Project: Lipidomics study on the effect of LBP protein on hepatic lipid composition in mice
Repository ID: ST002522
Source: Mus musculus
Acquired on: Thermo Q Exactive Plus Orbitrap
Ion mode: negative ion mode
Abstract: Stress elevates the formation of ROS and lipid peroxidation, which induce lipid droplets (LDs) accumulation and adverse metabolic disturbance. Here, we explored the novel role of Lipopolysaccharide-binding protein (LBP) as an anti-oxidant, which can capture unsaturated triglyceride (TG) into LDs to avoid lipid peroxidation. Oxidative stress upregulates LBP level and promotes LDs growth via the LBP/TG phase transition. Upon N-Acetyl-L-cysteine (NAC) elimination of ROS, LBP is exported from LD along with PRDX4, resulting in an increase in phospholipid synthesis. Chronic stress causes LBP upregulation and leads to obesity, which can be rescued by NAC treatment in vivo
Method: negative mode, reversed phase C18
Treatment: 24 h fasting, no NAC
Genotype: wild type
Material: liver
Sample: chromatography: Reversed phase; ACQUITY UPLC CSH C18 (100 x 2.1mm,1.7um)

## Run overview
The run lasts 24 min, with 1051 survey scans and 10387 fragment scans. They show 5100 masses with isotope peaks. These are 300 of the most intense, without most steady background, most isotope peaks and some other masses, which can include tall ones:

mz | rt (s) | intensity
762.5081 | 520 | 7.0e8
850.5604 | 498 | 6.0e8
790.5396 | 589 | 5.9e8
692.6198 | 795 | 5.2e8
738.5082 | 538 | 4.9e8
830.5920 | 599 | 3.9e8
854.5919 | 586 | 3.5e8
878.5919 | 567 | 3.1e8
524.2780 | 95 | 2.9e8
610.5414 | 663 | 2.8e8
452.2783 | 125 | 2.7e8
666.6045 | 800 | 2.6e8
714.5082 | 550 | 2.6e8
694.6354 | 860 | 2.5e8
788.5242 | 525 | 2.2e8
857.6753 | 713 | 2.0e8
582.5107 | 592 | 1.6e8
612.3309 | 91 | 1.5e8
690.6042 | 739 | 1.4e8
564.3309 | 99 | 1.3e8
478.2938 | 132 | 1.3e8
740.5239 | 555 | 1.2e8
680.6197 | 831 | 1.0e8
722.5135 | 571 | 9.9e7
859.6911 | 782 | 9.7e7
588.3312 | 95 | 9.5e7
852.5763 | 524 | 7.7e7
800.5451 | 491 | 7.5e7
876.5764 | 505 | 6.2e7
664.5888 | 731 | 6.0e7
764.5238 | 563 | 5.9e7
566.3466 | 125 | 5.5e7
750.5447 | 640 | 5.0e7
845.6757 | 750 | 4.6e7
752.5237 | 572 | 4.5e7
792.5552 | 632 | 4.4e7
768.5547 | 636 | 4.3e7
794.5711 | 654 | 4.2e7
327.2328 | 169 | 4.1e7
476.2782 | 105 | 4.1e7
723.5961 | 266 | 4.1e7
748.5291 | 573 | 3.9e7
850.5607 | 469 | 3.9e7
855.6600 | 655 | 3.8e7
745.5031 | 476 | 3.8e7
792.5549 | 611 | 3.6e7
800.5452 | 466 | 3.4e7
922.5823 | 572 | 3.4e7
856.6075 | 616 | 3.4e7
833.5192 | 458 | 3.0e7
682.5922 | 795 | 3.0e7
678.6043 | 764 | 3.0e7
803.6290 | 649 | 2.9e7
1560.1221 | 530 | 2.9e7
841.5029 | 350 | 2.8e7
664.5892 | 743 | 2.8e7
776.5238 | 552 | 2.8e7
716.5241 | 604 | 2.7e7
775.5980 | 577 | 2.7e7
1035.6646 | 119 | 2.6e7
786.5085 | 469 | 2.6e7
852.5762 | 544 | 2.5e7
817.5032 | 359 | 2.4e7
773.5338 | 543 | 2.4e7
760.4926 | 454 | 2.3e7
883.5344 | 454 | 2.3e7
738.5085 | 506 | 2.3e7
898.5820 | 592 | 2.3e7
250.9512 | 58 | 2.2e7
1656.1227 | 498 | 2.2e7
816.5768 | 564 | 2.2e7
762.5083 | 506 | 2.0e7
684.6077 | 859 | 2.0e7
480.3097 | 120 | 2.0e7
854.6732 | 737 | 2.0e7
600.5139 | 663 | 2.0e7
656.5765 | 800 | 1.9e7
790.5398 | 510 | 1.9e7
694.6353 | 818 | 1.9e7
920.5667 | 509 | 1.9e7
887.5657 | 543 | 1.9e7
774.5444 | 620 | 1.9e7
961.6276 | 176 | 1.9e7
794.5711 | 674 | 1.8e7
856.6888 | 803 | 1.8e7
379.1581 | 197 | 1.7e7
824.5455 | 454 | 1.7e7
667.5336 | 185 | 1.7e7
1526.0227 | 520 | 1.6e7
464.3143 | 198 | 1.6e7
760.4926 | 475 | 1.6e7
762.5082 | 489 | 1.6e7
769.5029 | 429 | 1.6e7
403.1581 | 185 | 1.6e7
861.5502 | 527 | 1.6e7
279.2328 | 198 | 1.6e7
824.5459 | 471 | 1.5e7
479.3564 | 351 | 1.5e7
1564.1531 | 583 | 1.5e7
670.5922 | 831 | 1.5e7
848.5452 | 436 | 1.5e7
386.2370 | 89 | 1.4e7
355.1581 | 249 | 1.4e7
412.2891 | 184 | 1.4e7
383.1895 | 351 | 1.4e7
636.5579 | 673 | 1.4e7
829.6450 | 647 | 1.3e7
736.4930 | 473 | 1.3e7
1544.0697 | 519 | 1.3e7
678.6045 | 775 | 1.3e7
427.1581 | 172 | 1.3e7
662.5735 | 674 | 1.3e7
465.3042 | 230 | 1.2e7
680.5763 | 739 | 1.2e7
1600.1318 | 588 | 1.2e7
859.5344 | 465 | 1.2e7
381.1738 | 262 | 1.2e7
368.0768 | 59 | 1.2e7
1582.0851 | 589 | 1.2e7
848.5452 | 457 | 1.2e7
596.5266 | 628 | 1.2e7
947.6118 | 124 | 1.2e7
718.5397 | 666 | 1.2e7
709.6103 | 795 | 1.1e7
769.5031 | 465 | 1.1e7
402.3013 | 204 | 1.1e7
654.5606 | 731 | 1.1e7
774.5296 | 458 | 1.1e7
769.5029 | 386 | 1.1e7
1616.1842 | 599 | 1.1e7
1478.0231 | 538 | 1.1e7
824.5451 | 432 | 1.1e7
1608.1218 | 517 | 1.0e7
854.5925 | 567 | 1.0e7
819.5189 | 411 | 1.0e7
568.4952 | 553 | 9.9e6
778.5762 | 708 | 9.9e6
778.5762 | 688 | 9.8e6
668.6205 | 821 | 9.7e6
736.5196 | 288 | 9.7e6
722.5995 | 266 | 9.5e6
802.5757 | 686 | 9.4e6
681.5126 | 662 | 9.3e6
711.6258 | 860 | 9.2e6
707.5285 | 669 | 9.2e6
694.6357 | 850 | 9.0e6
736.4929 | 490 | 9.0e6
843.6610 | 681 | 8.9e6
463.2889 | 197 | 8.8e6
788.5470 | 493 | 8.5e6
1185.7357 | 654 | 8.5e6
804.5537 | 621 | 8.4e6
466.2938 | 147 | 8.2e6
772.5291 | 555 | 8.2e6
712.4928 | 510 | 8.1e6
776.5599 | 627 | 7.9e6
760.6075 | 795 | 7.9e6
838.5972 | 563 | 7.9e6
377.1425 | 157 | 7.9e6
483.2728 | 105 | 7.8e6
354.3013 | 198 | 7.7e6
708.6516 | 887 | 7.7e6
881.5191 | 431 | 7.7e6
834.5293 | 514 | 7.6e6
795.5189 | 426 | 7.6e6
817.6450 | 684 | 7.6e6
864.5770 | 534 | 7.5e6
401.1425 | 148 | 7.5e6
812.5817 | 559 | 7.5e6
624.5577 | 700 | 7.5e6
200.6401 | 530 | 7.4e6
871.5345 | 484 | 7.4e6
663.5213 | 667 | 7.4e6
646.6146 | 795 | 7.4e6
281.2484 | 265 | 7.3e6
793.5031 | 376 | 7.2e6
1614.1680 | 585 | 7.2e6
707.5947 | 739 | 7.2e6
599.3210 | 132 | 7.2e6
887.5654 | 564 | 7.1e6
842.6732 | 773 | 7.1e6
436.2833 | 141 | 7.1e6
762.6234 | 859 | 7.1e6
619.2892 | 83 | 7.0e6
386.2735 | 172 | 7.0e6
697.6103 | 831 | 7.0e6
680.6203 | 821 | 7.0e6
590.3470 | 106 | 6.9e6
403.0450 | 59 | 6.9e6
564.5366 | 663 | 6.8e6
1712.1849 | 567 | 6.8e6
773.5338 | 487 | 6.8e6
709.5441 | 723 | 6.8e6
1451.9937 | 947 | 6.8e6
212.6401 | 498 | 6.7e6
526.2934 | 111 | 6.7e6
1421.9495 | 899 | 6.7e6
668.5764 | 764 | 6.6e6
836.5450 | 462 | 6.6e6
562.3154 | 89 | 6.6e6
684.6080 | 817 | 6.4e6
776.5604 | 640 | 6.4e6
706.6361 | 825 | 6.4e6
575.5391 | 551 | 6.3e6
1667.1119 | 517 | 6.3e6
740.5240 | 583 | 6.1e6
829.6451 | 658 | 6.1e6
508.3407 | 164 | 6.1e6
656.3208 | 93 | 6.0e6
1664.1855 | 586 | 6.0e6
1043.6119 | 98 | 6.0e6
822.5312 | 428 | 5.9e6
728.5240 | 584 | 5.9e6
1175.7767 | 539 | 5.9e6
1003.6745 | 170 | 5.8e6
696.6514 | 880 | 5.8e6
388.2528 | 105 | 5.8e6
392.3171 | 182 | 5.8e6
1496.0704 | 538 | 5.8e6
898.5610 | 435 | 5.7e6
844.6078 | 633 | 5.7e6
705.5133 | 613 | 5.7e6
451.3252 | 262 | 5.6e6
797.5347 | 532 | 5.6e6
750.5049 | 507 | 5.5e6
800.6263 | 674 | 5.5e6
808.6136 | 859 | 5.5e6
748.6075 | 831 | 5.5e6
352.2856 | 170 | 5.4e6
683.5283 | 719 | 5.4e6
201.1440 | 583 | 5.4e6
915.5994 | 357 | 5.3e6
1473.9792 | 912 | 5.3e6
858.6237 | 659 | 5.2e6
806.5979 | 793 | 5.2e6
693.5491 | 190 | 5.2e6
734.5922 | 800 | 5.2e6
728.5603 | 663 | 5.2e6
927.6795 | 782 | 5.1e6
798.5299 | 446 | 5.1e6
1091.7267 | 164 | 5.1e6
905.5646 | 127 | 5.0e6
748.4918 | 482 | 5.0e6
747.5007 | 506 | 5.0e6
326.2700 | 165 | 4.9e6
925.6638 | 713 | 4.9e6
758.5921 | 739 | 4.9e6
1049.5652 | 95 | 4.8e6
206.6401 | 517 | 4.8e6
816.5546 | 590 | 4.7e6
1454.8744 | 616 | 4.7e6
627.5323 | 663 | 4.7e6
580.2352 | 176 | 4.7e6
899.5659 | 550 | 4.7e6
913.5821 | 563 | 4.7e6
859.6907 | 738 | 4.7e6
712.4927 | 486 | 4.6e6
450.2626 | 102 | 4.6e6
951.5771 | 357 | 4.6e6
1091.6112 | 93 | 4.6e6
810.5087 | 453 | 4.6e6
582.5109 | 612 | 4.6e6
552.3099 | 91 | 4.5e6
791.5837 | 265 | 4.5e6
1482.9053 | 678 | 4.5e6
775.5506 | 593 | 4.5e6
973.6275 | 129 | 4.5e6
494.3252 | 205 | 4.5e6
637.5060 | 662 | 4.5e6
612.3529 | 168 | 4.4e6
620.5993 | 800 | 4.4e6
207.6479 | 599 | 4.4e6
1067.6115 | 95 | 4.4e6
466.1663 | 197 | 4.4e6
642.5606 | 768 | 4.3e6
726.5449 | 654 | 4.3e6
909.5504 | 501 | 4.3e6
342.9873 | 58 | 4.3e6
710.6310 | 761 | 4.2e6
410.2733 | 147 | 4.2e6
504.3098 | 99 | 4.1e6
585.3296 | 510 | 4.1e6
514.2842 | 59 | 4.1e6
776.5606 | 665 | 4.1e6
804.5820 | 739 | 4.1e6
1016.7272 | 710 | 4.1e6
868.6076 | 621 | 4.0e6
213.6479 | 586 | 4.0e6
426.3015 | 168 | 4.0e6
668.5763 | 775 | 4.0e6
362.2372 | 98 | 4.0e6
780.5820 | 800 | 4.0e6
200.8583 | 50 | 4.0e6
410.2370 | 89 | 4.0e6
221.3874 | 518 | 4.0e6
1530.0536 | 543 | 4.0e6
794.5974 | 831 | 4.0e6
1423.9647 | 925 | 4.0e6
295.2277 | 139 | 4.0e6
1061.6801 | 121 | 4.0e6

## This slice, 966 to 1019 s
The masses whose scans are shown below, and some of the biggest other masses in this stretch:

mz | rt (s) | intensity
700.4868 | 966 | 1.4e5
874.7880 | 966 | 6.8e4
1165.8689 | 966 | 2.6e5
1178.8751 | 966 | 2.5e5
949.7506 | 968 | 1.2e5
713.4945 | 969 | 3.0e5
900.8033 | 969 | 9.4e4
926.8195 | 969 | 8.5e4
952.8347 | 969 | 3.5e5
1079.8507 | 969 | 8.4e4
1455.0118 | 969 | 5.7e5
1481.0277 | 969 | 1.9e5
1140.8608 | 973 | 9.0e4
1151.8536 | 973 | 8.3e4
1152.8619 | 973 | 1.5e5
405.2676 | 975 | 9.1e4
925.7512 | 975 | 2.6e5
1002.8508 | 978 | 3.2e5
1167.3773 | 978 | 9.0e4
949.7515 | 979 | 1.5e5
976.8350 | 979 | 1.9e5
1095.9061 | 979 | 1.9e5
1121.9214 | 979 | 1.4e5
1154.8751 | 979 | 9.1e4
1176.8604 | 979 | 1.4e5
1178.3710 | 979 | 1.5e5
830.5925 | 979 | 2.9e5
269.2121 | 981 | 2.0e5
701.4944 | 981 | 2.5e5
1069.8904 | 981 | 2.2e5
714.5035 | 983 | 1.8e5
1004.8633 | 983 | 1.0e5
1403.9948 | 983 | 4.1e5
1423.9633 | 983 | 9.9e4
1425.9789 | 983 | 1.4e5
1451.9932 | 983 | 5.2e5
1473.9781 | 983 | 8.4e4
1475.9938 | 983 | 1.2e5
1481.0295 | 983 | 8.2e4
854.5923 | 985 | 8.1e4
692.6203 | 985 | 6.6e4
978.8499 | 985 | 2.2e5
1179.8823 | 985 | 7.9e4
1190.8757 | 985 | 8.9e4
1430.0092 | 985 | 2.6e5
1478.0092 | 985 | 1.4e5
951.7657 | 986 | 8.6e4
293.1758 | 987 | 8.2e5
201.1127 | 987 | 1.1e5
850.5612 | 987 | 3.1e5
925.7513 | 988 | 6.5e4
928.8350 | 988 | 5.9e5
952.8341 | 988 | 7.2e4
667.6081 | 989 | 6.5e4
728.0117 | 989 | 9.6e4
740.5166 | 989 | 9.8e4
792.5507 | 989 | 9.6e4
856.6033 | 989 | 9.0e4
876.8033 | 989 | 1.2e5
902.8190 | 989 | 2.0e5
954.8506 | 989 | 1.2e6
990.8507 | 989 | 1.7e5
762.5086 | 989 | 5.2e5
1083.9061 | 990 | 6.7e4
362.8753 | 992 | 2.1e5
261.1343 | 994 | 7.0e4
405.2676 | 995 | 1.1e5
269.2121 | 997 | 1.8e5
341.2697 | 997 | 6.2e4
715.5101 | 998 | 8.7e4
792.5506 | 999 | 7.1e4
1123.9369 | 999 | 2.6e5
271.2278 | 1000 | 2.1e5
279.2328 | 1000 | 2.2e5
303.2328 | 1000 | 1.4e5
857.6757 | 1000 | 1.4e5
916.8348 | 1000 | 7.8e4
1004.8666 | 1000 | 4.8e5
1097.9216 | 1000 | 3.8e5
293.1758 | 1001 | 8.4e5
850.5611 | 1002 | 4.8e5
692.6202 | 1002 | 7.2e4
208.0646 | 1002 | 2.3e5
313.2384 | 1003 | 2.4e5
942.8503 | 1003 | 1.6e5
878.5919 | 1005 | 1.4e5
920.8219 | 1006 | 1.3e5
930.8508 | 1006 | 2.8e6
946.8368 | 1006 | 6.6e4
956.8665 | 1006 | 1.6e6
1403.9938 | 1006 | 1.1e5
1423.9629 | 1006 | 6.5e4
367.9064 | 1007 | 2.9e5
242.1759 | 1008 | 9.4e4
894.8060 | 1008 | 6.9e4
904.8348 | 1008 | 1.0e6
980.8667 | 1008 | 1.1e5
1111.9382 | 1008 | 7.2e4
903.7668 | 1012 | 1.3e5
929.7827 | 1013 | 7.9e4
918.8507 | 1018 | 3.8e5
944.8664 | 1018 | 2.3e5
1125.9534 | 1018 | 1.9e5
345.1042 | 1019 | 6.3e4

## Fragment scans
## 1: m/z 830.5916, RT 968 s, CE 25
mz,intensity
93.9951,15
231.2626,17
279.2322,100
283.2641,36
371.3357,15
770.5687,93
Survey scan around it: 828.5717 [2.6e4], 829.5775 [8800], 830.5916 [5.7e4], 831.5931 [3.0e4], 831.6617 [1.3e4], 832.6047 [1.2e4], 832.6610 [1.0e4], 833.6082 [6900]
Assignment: PC 18:0_18:2, C44H84NO8P, [M+HCOO]-; phosphatidylcholine by its class-specific fragments. Chain lengths come from the fragments; sn-positions and double-bond positions are open.
Fragment ions:
- 770.5687 C43H81NO8P- loss of C2H4O2
- 283.2641 C18H35O2-
- 279.2322 C18H31O2-

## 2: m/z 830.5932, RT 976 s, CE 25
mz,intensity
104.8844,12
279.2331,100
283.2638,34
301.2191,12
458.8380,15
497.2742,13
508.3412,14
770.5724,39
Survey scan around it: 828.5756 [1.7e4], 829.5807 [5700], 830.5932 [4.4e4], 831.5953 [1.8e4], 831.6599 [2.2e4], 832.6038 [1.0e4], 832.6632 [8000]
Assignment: [M+HCOO]- of PC 18:0_18:2, C44H84NO8P (rule-based lipid annotation).
Fragment ions:
- 508.3412 C25H51NO7P-
- 283.2638 C18H35O2-
- 279.2331 C18H31O2-

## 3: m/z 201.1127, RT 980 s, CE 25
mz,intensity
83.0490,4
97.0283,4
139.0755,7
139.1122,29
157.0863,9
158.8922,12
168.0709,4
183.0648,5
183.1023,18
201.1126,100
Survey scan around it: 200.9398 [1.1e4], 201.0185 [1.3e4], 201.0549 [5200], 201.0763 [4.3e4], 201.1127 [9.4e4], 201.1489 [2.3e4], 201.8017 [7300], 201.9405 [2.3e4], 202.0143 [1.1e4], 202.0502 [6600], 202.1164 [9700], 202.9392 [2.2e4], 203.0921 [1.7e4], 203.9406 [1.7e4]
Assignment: Composition C10H17O4-; not identified further. Class: Fatty Acyls.
Fragment ions:
- 201.1126 C10H17O4- precursor
- 183.1023 C10H15O3- loss of H2O
- 157.0863 C8H13O3- loss of C2H4O
- 139.1122 C9H15O- loss of CH2O3
- 139.0755 C8H11O2- loss of C2H6O2

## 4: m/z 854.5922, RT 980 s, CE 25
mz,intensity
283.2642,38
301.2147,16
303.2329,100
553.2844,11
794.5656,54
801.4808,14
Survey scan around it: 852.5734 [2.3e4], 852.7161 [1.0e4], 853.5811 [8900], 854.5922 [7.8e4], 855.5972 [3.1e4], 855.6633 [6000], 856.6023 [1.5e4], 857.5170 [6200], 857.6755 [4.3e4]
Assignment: phosphatidylcholine; PC 18:0_20:4; C46H84NO8P; [M+HCOO]-.
Fragment ions:
- 303.2329 C20H31O2-
- 283.2642 C18H35O2-

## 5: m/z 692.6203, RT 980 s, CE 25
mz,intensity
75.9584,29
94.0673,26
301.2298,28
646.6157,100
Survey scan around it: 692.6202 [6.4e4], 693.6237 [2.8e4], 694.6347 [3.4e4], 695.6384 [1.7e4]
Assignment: Composition C43H82NO5-; not identified further. Class: Sphingolipids.
Fragment ions:
- 646.6157 C42H80NO3- loss of CH2O2

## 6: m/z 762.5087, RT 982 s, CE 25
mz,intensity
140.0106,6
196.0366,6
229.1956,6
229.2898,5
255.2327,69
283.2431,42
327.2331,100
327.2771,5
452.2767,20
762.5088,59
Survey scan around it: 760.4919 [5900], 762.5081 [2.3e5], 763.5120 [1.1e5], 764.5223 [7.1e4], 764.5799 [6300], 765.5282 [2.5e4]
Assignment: Lipid: PE 16:0_22:6 (C43H74NO8P, [M-H]-).
Fragment ions:
- 762.5088 C43H73NO8P- precursor
- 452.2767 C21H43NO7P-
- 327.2331 C22H31O2-
- 283.2431 C21H31-
- 255.2327 C16H31O2-
- 229.1956 C17H25-

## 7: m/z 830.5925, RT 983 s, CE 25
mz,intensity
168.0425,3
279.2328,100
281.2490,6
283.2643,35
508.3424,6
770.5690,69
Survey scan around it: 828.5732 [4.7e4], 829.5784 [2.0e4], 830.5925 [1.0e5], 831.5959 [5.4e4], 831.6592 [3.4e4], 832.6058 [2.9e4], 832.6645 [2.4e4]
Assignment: PC 18:0_18:2, C44H84NO8P, [M+HCOO]-; phosphatidylcholine by its class-specific fragments.
Fragment ions:
- 770.5690 C43H81NO8P- loss of C2H4O2
- 283.2643 C18H35O2-
- 281.2490 C18H33O2-
- 279.2328 C18H31O2-

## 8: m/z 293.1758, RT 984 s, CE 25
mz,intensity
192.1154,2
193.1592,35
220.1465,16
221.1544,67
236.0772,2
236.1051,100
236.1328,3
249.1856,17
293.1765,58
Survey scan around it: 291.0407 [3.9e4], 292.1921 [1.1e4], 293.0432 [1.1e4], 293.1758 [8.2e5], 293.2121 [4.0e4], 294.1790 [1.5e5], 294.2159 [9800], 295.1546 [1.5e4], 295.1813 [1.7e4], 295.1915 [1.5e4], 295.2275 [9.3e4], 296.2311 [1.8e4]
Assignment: Precursor ion composition C17H25O4-; no structure assigned.
Fragment ions:
- 293.1765 C17H25O4- precursor
- 249.1856 C16H25O2- loss of CO2
- 236.1051 C13H16O4-•
- 221.1544 C14H21O2- loss of C3H4O2
- 220.1465 C14H20O2-•
- 193.1592 C13H21O- loss of C4H4O3

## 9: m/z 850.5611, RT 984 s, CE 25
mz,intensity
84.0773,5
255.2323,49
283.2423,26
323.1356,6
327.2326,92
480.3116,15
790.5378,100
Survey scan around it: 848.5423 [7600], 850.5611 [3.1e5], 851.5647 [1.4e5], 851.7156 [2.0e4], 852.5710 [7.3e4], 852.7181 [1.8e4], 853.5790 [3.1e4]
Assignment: [M+HCOO]- of PC 16:0_22:6, C46H80NO8P (rule-based lipid annotation). Chain lengths come from the fragments; sn-positions and double-bond positions are open.
Fragment ions:
- 790.5378 C45H77NO8P- loss of C2H4O2
- 480.3116 C30H42NO4-
- 327.2326 C22H31O2-
- 283.2423 C21H31-
- 255.2323 C16H31O2-

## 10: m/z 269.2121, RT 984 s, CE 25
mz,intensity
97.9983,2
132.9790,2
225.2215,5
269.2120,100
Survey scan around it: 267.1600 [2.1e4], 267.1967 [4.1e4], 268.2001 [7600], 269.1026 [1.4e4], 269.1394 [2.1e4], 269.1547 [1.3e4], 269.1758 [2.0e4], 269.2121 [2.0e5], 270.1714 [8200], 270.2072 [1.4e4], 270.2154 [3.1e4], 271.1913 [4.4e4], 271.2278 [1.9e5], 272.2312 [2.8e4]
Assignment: Composition C16H29O3-; not identified further.
Fragment ions:
- 269.2120 C16H29O3- precursor
- 225.2215 C15H29O- loss of CO2

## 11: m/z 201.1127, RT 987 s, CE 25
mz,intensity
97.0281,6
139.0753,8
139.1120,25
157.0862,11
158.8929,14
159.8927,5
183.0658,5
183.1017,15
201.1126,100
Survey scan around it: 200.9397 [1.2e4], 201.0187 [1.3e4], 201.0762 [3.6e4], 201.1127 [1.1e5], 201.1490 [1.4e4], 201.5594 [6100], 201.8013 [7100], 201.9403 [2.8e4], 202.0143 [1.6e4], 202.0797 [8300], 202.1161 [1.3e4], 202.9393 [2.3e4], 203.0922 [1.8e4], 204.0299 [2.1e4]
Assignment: Composition C10H17O4-; not identified further. Class: Fatty Acyls.
Fragment ions:
- 201.1126 C10H17O4- precursor
- 183.1017 C10H15O3- loss of H2O
- 157.0862 C8H13O3- loss of C2H4O
- 139.1120 C9H15O- loss of CH2O3

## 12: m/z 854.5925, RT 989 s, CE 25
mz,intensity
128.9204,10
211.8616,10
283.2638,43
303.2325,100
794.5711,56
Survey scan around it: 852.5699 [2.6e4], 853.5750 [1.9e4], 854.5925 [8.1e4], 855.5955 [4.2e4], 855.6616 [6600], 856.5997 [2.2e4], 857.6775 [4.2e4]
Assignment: Fragments are those of a phosphatidylcholine. Mass fits PC 18:0_20:4, C46H84NO8P, as [M+HCOO]-.
Fragment ions:
- 794.5711 C45H81NO8P- loss of C2H4O2
- 303.2325 C20H31O2-
- 283.2638 C18H35O2-

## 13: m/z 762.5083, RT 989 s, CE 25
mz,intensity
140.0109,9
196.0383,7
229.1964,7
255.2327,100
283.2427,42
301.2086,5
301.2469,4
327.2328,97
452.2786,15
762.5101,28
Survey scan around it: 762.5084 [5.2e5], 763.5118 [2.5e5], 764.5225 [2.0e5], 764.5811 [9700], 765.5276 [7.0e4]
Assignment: Lipid: PE 16:0_22:6 (C43H74NO8P, [M-H]-). Chain lengths come from the fragments; sn-positions and double-bond positions are open.
Fragment ions:
- 762.5101 C43H73NO8P- precursor
- 452.2786 C21H43NO7P-
- 327.2328 C22H31O2-
- 283.2427 C21H31-
- 255.2327 C16H31O2-
- 229.1964 C17H25-
- 196.0383 C5H11NO5P-
- 140.0109 C2H7NO4P-

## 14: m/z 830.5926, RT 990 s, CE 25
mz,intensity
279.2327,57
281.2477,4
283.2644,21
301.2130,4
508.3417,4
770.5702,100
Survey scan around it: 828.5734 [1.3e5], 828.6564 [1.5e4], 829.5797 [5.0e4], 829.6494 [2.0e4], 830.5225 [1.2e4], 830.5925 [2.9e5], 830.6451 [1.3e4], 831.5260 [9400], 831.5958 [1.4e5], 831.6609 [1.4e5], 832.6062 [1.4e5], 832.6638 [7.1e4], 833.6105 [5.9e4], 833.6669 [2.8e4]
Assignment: Lipid: PC 18:0_18:2 (C44H84NO8P, [M+HCOO]-). Chain lengths come from the fragments; sn-positions and double-bond positions are open.
Fragment ions:
- 770.5702 C43H81NO8P- loss of C2H4O2
- 508.3417 C25H51NO7P-
- 283.2644 C18H35O2-
- 281.2477 C18H33O2-
- 279.2327 C18H31O2-

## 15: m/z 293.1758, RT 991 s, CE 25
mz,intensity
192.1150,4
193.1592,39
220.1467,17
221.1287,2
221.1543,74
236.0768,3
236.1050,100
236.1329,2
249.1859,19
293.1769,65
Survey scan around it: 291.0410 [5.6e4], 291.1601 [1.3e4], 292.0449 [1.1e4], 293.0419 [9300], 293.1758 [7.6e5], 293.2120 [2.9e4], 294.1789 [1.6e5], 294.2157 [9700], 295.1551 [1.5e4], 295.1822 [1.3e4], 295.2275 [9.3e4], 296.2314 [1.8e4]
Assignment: Level 4: C17H25O4-.
Fragment ions:
- 293.1769 C17H25O4- precursor
- 249.1859 C16H25O2- loss of CO2
- 236.1050 C13H16O4-•
- 221.1543 C14H21O2- loss of C3H4O2
- 220.1467 C14H20O2-•
- 193.1592 C13H21O- loss of C4H4O3

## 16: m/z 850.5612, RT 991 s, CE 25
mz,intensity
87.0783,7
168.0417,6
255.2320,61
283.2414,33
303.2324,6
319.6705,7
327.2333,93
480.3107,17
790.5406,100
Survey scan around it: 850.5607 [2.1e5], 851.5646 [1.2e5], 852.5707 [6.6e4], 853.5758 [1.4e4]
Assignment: PC 16:0_22:6, C46H80NO8P, [M+HCOO]-; phosphatidylcholine by its class-specific fragments. Chain lengths come from the fragments; sn-positions and double-bond positions are open.
Fragment ions:
- 790.5406 C45H77NO8P- loss of C2H4O2
- 480.3107 C30H42NO4-
- 327.2333 C22H31O2-
- 303.2324 C20H31O2-
- 255.2320 C16H31O2-

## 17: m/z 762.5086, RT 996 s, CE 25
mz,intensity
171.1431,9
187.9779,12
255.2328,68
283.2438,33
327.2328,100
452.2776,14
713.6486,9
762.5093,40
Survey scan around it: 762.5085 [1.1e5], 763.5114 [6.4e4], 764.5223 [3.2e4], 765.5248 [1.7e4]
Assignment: Likely formula C43H74NO8P ([M-H]-, ion C43H73NO8P-). Class: Glycerophospholipids.
Fragment ions:
- 762.5093 C43H73NO8P- precursor
- 452.2776 C21H43NO7P-
- 327.2328 C22H31O2-
- 283.2438 C21H31-
- 255.2328 C16H31O2-

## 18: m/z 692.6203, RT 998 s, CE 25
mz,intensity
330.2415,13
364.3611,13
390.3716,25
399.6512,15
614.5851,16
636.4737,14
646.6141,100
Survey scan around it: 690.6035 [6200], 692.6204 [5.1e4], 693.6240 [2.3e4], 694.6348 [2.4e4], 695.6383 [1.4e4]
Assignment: Composition C43H82NO5-; not identified further. Class: Sphingolipids.
Fragment ions:
- 646.6141 C42H80NO3- loss of CH2O2

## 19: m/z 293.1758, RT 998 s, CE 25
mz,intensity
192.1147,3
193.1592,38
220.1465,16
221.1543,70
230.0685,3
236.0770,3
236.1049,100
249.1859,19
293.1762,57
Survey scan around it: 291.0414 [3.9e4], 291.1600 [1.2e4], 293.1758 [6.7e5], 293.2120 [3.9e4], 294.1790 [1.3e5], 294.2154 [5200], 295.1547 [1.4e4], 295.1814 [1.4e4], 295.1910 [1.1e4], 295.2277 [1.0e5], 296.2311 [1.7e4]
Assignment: Precursor ion composition C17H25O4-; no structure assigned.
Fragment ions:
- 293.1762 C17H25O4- precursor
- 249.1859 C16H25O2- loss of CO2
- 236.1049 C13H16O4-•
- 221.1543 C14H21O2- loss of C3H4O2
- 220.1465 C14H20O2-•
- 193.1592 C13H21O- loss of C4H4O3

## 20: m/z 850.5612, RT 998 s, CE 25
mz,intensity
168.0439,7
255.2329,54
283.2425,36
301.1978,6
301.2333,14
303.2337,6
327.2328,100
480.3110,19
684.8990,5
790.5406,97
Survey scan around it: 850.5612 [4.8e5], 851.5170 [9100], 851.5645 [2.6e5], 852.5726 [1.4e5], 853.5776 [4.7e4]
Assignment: PC 16:0_22:6, C46H80NO8P, [M+HCOO]-; phosphatidylcholine by its class-specific fragments.
Fragment ions:
- 790.5406 C45H77NO8P- loss of C2H4O2
- 480.3110 C30H42NO4-
- 327.2328 C22H31O2-
- 303.2337 C20H31O2-
- 283.2425 C21H31-
- 255.2329 C16H31O2-
- 168.0439 C4H11NO4P-

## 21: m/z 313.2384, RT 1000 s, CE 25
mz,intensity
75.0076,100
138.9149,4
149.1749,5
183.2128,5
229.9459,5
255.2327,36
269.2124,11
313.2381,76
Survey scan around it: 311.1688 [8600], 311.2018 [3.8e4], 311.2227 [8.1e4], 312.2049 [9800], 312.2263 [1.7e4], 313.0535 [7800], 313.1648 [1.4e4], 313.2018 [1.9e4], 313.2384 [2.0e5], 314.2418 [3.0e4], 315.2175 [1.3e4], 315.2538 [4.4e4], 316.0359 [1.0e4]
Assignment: Likely formula C18H34O4 ([M-H]-, ion C18H33O4-).

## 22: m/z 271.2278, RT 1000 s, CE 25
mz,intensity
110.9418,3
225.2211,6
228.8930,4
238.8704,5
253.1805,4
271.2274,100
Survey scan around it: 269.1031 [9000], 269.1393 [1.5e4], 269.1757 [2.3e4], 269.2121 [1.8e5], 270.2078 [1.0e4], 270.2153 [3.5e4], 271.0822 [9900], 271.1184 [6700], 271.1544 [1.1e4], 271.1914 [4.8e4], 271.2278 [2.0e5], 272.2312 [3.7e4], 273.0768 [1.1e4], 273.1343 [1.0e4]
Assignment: Composition C16H31O3-; not identified further.

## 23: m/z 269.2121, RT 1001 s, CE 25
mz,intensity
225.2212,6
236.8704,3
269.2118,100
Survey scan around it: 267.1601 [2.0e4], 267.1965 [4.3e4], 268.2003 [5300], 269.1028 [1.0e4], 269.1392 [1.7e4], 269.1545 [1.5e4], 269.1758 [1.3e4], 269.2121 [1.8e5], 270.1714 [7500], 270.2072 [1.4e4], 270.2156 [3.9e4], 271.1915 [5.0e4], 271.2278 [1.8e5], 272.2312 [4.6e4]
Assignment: Tentative composition C16H29O3-. This scan alone may not settle the call.
Fragment ions:
- 269.2118 C16H29O3- precursor
- 225.2212 C15H29O- loss of CO2

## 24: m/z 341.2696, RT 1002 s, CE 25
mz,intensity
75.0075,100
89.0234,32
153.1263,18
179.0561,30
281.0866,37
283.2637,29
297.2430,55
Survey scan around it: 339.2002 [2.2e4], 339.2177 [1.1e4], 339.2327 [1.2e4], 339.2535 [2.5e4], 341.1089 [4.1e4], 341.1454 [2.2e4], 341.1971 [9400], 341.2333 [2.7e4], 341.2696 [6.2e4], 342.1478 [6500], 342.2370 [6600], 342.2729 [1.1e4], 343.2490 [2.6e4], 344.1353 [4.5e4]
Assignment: Tentative composition C20H37O4-. This ion alone may not settle the call. The spectrum may be mixed.

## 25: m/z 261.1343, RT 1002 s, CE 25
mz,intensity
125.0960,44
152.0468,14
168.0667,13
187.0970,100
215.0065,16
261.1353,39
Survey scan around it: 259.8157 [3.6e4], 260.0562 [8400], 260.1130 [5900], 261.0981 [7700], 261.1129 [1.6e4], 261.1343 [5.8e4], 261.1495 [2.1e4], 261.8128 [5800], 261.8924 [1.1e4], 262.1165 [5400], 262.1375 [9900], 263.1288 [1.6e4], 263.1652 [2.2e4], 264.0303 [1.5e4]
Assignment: Tentative composition C12H21O6-.
Fragment ions:
- 261.1353 C12H21O6- precursor
- 187.0970 C9H15O4- loss of C3H6O2

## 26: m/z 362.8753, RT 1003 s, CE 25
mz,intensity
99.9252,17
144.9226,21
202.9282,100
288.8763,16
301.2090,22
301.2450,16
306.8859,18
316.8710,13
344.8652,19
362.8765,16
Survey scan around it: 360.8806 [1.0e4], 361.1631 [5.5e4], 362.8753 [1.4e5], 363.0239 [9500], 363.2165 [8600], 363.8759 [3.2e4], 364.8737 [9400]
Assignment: Likely inorganic or metal-containing ion.

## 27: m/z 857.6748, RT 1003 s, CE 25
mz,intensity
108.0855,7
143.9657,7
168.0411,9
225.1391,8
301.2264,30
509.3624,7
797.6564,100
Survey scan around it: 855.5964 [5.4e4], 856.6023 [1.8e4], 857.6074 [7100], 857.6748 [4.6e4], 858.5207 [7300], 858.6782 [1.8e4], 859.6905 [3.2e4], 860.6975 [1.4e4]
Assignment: Composition C48H94N2O8P-; not identified further.

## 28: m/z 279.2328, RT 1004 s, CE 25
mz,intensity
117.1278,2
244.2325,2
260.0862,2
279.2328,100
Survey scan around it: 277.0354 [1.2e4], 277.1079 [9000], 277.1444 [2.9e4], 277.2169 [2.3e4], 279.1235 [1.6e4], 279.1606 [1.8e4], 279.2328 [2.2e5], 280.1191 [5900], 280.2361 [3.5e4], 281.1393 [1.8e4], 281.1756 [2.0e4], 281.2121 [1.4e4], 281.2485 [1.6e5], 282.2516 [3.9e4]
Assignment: Tentative composition C18H31O2-. Possibly formed in the source.

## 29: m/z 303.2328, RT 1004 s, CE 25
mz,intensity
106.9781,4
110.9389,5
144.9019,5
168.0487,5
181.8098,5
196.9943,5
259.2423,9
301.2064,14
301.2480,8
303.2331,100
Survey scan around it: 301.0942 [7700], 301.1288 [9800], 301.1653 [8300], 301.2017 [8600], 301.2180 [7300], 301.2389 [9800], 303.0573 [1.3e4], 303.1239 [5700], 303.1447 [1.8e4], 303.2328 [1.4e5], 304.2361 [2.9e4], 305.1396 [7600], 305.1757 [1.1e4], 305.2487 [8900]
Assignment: Tentative composition C20H31O2-. This scan alone may not settle the call.

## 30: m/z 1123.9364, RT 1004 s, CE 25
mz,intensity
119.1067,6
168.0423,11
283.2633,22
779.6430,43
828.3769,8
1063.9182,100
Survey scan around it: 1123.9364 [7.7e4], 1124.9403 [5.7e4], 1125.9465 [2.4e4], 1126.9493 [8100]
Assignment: Tentative composition C66H128N2O9P-.

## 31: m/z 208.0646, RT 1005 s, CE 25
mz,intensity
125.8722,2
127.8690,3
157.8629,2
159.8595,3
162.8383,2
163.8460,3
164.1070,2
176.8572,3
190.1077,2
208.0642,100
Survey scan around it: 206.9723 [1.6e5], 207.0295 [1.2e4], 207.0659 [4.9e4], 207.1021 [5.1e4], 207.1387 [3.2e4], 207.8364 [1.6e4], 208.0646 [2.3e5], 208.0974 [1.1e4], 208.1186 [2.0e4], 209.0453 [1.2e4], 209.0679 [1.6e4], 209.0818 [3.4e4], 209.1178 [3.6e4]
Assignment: Likely inorganic or metal-containing ion.

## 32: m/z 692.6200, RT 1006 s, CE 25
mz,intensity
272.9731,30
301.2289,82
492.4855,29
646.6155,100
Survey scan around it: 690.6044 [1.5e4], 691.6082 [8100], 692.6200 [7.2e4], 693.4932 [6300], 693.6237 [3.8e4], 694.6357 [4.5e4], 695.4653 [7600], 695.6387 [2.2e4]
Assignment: Composition C43H82NO5-; not identified further. Much of the strong signal is not assigned to this ion.

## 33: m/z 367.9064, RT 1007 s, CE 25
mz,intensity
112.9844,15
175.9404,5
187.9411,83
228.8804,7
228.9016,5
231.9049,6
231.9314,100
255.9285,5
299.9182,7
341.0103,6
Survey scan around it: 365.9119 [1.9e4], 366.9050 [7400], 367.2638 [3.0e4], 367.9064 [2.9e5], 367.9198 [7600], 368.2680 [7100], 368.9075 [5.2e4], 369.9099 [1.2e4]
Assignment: Likely inorganic or metal-containing ion.

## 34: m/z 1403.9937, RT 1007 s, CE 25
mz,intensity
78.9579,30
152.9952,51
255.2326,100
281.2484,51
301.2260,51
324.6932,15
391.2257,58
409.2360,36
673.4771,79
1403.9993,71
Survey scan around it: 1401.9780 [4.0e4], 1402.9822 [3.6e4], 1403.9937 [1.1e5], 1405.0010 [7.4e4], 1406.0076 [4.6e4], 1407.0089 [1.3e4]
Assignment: Tentative composition C77H145O17P2-. This scan alone may not settle the call.
Fragment ions:
- 1403.9993 C77H145O17P2- precursor
- 409.2360 C19H38O7P-
- 391.2257 C19H36O6P-
- 281.2484 C18H33O2-
- 255.2326 C16H31O2-
- 152.9952 C3H6O5P-

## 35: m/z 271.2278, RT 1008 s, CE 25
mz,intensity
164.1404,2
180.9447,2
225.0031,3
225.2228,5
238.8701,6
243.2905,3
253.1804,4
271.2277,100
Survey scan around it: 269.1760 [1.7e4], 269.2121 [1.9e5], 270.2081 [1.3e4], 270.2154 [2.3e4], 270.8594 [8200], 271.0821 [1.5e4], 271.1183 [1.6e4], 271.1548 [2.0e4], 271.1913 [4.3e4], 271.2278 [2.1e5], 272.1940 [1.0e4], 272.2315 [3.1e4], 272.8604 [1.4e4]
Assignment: Tentative composition C16H31O3-.

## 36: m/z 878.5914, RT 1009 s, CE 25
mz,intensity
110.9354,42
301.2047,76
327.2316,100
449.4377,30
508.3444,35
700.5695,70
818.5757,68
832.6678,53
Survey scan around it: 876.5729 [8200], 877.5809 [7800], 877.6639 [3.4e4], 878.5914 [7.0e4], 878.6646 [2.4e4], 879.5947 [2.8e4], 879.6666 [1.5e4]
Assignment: Tentative composition C49H85NO10P-.

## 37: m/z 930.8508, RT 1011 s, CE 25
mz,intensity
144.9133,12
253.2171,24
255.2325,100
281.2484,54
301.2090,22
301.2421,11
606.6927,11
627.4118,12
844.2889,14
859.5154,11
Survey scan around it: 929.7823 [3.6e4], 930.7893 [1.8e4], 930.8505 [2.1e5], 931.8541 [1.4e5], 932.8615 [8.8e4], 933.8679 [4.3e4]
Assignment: Tentative composition C59H112NO6-. This scan alone may not settle the call.
Fragment ions:
- 606.6927 C42H88N-
- 281.2484 C18H33O2-
- 255.2325 C16H31O2-
- 253.2171 C16H29O2-

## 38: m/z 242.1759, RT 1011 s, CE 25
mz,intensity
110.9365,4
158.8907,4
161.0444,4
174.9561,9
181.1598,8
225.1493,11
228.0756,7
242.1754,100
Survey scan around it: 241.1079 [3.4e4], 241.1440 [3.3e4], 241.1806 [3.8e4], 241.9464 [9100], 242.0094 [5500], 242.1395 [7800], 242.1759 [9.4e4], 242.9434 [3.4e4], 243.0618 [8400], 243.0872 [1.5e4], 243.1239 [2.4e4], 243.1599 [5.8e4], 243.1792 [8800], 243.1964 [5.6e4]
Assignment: Tentative composition C13H24NO3-. This scan alone may not settle the call.

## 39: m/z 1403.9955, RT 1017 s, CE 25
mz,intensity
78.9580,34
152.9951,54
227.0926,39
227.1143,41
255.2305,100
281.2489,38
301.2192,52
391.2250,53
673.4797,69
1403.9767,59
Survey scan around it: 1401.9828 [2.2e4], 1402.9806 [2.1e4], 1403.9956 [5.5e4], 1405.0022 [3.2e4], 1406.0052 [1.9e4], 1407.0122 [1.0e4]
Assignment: Tentative composition C77H145O17P2-. This scan alone may not settle the call.
Fragment ions:
- 391.2250 C19H36O6P-
- 281.2489 C18H33O2-
- 227.1143 C8H19O7-
- 227.0926 C11H15O5-
- 152.9951 C3H6O5P-
- 78.9580 O3P-

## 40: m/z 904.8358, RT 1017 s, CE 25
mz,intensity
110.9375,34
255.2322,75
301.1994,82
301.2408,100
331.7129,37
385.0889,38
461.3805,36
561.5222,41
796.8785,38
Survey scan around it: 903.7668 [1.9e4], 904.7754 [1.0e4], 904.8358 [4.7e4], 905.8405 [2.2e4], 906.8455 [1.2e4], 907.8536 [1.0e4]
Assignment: Tentative composition C57H110NO6-. This scan alone may not settle the call.

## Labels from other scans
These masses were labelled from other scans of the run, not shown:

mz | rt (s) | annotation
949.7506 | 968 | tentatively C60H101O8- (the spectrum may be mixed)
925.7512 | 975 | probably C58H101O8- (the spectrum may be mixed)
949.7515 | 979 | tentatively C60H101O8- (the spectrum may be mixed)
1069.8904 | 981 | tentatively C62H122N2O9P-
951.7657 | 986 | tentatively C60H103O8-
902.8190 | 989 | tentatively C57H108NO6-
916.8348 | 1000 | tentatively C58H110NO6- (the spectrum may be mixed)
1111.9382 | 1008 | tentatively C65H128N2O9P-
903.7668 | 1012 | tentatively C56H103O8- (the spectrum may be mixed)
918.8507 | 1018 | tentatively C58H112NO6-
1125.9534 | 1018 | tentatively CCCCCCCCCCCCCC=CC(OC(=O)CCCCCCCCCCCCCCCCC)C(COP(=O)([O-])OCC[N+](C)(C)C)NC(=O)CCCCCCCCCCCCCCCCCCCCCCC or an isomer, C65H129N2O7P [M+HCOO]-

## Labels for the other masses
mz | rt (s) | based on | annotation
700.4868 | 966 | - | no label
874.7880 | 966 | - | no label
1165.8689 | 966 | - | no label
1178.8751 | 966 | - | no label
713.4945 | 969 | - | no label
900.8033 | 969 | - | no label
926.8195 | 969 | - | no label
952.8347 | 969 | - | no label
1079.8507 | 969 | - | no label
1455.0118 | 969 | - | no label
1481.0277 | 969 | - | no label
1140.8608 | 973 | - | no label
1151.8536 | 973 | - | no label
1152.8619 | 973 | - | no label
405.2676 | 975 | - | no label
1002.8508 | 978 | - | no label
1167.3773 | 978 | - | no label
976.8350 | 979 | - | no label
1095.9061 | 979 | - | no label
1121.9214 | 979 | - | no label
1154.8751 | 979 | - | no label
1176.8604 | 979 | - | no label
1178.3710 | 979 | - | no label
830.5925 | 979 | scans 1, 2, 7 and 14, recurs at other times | PC 18:0_18:2, C44H84NO8P [M+HCOO]- (perhaps background, or a peak's tail)
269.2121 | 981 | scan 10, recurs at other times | C16H29O3- (perhaps background, or a peak's tail)
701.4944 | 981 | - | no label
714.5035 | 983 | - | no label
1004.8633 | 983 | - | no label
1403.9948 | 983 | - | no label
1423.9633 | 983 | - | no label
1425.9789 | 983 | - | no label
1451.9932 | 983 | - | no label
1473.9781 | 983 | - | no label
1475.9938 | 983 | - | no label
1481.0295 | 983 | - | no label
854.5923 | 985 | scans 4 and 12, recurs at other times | PC 18:0_20:4, C46H84NO8P [M+HCOO]- (perhaps background, or a peak's tail)
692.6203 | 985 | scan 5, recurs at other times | C43H82NO5- (perhaps background, or a peak's tail)
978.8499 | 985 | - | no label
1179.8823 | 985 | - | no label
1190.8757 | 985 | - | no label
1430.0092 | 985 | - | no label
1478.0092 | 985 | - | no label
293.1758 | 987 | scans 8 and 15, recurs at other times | C17H25O4- (perhaps background, or a peak's tail)
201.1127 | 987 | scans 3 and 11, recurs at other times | C10H17O4- (perhaps background, or a peak's tail)
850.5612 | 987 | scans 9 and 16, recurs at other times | PC 16:0_22:6, C46H80NO8P [M+HCOO]- (perhaps background, or a peak's tail)
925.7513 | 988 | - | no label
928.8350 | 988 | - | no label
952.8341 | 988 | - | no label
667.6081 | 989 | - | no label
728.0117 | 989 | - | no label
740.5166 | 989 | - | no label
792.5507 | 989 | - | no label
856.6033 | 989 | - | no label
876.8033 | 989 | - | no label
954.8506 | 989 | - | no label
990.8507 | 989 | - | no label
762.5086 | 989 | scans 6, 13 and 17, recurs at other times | PE 16:0_22:6, C43H74NO8P [M-H]- (perhaps background, or a peak's tail)
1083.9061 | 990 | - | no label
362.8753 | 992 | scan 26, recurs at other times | probably an inorganic or metal-containing ion (perhaps background, or a peak's tail)
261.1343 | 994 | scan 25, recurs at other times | tentatively C12H21O6- (perhaps background, or a peak's tail)
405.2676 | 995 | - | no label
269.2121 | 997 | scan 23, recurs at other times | tentatively C16H29O3- (perhaps background, or a peak's tail)
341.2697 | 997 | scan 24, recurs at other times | tentatively C20H37O4- (the spectrum may be mixed) (perhaps background, or a peak's tail)
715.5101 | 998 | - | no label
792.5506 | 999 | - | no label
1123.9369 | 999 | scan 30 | tentatively C66H128N2O9P-
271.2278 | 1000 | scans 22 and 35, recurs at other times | probably C16H31O3- (perhaps background, or a peak's tail)
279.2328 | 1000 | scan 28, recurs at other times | tentatively C18H31O2- (perhaps background, or a peak's tail)
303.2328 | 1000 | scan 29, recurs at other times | tentatively C20H31O2- (perhaps background, or a peak's tail)
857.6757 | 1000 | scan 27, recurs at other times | probably C48H94N2O8P- (perhaps background, or a peak's tail)
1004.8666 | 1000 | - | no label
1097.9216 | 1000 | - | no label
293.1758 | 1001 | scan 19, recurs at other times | C17H25O4- (perhaps background, or a peak's tail)
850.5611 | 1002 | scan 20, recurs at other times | PC 16:0_22:6, C46H80NO8P [M+HCOO]- (perhaps background, or a peak's tail)
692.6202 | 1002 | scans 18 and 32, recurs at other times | C43H82NO5- (perhaps background, or a peak's tail)
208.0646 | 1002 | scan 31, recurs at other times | probably an inorganic or metal-containing ion (perhaps background, or a peak's tail)
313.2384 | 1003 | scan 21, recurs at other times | probably C18H34O4 [M-H]- (perhaps background, or a peak's tail)
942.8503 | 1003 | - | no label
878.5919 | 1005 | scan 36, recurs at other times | tentatively C49H85NO10P- (perhaps background, or a peak's tail)
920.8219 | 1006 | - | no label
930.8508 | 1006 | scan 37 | tentatively C59H112NO6-
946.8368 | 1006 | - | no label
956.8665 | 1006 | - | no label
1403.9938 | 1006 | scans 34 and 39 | tentatively C77H145O17P2-
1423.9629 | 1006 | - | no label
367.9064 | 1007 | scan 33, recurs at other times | probably an inorganic or metal-containing ion (perhaps background, or a peak's tail)
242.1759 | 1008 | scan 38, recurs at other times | tentatively C13H24NO3- (perhaps background, or a peak's tail)
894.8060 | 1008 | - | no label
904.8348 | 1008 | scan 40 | tentatively C57H110NO6-
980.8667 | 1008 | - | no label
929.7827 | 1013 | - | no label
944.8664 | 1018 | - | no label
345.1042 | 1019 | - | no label